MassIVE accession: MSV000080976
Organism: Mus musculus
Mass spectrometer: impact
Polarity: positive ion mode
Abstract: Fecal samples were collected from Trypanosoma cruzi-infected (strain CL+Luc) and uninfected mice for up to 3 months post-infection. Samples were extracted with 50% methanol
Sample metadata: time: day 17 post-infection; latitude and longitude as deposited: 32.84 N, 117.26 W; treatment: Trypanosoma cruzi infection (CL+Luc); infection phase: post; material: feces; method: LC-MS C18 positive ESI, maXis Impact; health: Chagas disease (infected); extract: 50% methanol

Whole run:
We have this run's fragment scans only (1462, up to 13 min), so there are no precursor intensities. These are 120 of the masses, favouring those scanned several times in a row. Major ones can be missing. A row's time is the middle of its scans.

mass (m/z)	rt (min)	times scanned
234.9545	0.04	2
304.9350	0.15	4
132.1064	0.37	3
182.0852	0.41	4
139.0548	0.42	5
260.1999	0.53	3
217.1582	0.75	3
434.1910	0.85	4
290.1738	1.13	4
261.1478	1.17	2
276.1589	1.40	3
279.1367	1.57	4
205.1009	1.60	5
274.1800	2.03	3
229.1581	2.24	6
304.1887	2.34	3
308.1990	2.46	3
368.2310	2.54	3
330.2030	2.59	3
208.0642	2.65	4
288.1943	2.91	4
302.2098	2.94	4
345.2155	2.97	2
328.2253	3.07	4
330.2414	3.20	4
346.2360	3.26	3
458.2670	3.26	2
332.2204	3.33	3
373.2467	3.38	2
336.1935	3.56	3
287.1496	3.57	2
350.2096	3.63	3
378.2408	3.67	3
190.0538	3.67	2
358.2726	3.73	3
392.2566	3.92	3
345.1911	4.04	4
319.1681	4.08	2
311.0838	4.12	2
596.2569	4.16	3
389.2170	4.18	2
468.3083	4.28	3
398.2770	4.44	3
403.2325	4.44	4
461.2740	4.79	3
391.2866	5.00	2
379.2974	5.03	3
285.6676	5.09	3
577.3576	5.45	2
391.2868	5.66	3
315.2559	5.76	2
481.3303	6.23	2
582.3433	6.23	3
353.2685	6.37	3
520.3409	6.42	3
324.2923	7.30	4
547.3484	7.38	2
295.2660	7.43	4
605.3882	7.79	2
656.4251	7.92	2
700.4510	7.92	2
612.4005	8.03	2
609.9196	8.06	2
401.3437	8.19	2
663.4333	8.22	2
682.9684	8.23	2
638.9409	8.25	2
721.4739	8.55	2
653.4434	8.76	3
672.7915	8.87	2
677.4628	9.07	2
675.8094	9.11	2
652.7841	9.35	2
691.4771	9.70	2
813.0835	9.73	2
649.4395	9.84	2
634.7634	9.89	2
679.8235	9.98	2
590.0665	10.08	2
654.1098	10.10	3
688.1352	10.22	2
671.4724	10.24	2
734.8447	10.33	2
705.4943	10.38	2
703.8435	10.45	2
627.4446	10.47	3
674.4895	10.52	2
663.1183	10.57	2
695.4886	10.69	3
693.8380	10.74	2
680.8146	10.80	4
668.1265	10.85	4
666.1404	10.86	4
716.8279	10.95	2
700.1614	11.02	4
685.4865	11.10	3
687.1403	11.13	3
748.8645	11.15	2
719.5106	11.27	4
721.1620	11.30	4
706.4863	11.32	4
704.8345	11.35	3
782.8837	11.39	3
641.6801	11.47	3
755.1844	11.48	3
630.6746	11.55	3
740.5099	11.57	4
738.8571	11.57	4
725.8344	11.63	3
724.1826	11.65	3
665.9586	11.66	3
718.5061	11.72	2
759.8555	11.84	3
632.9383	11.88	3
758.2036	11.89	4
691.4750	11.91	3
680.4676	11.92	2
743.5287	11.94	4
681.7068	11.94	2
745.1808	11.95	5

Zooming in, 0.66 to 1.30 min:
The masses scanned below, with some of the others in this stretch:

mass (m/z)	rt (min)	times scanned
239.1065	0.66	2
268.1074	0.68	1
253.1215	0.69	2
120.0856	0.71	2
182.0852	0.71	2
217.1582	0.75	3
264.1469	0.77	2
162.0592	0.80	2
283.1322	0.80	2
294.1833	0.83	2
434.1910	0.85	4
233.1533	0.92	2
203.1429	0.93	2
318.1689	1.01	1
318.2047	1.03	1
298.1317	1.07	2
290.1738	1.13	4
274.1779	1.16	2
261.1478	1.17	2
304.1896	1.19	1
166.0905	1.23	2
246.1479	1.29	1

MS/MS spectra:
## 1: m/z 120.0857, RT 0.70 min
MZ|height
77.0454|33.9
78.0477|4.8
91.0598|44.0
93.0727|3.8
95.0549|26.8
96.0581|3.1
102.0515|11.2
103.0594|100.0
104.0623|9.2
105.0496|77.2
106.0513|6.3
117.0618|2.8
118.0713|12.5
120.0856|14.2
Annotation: Mass differences fit NH3 to 103.0594. Ion formula probably C5H14NS+. The call may need more than this one scan. Some main peaks are unassigned, so the spectrum may be mixed.

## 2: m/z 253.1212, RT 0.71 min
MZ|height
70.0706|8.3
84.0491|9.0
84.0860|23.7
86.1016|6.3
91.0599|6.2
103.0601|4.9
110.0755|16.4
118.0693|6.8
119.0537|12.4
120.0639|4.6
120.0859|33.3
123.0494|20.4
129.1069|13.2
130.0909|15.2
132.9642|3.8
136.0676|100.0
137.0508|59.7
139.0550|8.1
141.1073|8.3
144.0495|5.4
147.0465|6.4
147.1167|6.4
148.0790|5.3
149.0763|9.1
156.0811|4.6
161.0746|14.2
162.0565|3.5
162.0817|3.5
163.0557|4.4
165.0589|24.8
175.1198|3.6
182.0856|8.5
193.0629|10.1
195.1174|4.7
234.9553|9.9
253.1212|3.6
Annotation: Ion formula probably C12H17N2O4+. The call may need more than this one scan. Some main peaks are unassigned, so the spectrum may be mixed.

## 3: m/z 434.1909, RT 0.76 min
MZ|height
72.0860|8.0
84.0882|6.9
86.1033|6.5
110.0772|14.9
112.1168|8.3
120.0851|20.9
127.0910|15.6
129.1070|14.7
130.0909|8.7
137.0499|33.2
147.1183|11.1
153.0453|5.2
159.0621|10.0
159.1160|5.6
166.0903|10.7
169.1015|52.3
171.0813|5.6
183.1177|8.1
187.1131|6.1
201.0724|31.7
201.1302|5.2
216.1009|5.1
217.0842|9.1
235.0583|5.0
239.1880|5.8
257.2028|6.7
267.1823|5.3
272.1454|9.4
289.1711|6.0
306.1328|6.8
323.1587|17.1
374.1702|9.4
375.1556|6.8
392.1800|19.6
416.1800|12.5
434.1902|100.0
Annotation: Mass differences fit H2O to 416.1800, C2H2O to 392.1800, C2H4O2 to 374.1702. C17H32N5O4S2+; most likely C17H31N5O4S2 as [M+H]+. No structure assigned. A better scan would help confirm this.

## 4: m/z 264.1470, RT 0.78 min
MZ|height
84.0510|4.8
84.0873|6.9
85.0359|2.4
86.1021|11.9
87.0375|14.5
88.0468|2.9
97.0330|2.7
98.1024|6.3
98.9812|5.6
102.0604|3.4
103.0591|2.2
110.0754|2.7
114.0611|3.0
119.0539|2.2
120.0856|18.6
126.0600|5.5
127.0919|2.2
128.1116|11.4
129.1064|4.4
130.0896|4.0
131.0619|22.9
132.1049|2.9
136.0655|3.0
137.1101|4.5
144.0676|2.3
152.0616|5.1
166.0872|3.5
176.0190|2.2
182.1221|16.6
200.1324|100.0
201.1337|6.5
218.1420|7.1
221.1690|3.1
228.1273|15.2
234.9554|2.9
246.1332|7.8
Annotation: Mass differences fit 2 H2O to 228.1273, CH2O2 + H2O to 200.1324. Ion formula probably C11H22NO6+. A better scan would help confirm this. Some main peaks are unassigned, so the spectrum may be mixed.

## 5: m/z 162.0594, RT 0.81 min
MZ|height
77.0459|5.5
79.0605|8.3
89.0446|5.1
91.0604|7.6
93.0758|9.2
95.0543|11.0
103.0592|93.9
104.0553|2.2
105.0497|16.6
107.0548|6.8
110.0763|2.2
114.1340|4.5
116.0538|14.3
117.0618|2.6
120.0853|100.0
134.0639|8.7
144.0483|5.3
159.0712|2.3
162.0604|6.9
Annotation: Mass differences fit CH2O2 to 116.0538. Ion formula probably C6H12NO2S+. A better scan would help confirm this. Some main peaks are unassigned, so the spectrum may be mixed.

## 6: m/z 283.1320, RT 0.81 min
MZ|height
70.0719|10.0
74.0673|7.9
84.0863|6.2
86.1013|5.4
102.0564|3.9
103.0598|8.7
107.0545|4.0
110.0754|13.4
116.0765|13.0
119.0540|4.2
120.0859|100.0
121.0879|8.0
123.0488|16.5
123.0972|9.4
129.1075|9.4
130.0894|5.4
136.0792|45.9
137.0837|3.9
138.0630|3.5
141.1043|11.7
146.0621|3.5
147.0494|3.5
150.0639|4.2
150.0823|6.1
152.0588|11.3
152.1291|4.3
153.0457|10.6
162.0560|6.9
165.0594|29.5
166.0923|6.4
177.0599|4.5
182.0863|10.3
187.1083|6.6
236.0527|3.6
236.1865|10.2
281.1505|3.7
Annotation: The ion is C13H19N2O5+. A better scan would help confirm this.

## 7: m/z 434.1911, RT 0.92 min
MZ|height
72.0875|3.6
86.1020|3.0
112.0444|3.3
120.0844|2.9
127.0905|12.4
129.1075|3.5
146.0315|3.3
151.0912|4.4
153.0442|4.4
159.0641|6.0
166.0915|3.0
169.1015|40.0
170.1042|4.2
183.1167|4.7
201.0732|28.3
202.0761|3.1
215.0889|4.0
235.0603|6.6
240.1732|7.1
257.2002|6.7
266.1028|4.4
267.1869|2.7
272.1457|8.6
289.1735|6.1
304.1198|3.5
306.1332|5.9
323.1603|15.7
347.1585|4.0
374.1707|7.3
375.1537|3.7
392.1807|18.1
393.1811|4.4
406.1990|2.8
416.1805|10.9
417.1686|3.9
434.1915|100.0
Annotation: Mass differences fit H2O to 416.1805, C2H2O to 392.1807, C2H4O2 to 374.1707. C17H32N5O4S2+; most likely C17H31N5O4S2 as [M+H]+. No structure assigned. Likely class: Carboxylic acids and derivatives.

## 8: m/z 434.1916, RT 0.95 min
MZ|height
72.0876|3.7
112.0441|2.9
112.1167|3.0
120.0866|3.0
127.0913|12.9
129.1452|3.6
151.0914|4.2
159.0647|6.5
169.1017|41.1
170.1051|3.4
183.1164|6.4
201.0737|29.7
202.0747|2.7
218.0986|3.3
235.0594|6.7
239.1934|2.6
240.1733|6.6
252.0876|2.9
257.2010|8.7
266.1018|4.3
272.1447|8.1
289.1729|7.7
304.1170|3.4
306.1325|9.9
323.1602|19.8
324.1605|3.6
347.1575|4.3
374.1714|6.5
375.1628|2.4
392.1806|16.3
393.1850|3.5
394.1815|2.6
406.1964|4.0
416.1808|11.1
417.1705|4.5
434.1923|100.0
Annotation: Mass differences fit H2O to 416.1808, C2H2O to 392.1806, C2H4O2 to 374.1714. C17H32N5O4S2+; most likely C17H31N5O4S2 as [M+H]+. No structure assigned.

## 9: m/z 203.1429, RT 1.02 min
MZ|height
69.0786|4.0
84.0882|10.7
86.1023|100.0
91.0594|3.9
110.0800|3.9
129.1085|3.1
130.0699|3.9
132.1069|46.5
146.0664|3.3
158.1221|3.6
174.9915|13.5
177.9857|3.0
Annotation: C9H19N2O3+; most likely C9H18N2O3 as [M+H]+. No structure assigned. Some main peaks are unassigned, so the spectrum may be mixed.

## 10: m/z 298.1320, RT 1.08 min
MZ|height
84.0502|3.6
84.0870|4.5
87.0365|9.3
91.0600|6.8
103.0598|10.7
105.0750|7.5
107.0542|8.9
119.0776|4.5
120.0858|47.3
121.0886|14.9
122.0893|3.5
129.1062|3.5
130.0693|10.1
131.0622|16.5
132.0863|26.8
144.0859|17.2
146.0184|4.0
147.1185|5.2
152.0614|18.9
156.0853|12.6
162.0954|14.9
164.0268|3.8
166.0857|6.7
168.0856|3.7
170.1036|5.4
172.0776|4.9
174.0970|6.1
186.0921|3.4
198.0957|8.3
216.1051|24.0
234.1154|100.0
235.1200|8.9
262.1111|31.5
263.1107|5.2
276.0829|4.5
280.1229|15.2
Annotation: Mass differences fit H2O to 280.1229, 2 H2O to 262.1111, CH2O2 + H2O to 234.1154. Ion formula probably C14H20NO6+. A better scan would help confirm this.

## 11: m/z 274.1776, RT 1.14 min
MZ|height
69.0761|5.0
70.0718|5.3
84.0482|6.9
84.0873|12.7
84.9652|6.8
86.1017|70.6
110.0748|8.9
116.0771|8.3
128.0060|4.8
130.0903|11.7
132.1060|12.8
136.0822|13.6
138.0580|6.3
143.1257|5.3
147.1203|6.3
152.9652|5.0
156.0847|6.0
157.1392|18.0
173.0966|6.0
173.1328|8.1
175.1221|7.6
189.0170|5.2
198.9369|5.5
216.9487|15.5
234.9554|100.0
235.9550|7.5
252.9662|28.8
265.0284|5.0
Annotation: Ion formula probably C12H24N3O4+. This ion alone may not settle the call. Some main peaks are unassigned, so the spectrum may be mixed.

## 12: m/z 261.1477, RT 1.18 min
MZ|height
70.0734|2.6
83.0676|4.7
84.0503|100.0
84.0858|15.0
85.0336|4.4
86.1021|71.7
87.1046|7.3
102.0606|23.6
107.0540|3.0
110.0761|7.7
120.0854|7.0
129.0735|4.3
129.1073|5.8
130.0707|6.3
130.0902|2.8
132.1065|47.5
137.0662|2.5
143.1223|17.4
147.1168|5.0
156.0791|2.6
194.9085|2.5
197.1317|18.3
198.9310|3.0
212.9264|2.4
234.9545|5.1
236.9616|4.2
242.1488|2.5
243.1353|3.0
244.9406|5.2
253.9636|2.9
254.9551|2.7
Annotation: Mass differences fit CH2O2 + H2O to 197.1317. Ion formula probably C11H21N2O5+. A better scan would help confirm this. Some main peaks are unassigned, so the spectrum may be mixed.

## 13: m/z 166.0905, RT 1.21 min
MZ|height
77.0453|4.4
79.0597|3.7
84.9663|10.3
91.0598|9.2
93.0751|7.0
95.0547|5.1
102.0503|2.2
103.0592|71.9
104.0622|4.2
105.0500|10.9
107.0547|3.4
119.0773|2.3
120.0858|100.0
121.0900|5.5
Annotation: Mass differences fit CH2O2 to 120.0858. Tentative formulas, best first: C6H16NO2S+, score 0.42.

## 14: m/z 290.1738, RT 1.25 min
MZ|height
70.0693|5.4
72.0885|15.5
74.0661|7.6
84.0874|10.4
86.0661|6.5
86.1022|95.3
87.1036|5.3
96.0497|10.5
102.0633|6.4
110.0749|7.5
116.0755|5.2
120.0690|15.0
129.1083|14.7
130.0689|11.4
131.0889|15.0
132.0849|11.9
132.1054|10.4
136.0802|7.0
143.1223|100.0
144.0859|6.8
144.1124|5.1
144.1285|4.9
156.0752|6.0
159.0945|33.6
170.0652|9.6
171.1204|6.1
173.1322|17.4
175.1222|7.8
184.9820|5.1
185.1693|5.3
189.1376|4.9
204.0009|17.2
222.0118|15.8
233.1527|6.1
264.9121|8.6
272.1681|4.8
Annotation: Ion formula probably C12H24N3O5+. A better scan would help confirm this. Some main peaks are unassigned, so the spectrum may be mixed.

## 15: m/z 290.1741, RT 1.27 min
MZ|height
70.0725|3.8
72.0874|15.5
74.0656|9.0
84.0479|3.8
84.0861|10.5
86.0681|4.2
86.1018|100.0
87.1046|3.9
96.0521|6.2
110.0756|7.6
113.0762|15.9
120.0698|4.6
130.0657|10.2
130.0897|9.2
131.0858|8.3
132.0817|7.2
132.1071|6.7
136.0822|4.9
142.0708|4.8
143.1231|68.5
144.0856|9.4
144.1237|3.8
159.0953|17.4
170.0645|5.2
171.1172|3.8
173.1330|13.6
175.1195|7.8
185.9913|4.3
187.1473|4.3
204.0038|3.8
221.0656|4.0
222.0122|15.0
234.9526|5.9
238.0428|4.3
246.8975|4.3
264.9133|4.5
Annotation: The ion is C12H24N3O5+. A better scan would help confirm this. Some main peaks are unassigned, so the spectrum may be mixed.

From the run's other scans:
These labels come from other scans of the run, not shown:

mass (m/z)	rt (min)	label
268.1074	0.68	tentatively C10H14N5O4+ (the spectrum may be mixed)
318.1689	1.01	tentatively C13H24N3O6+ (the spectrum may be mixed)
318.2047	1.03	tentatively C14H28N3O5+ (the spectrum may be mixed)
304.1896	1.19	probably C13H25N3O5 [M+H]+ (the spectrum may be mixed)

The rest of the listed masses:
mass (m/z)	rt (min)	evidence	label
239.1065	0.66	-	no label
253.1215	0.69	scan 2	tentatively C12H17N2O4+ (the spectrum may be mixed)
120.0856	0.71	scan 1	tentatively C5H14NS+ (the spectrum may be mixed)
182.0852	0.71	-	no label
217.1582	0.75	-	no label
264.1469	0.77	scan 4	tentatively C11H22NO6+ (the spectrum may be mixed)
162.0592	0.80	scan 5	tentatively C6H12NO2S+ (the spectrum may be mixed)
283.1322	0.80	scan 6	probably C13H19N2O5+
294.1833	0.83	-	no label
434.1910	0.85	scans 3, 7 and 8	probably C17H31N5O4S2 [M+H]+
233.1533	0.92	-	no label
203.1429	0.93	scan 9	probably C9H18N2O3 [M+H]+ (the spectrum may be mixed)
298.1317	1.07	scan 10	tentatively C14H20NO6+
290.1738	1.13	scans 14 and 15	tentatively C12H24N3O5+ (the spectrum may be mixed)
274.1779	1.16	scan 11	tentatively C12H24N3O4+ (the spectrum may be mixed)
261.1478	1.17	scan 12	tentatively C11H21N2O5+ (the spectrum may be mixed)
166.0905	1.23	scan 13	no label
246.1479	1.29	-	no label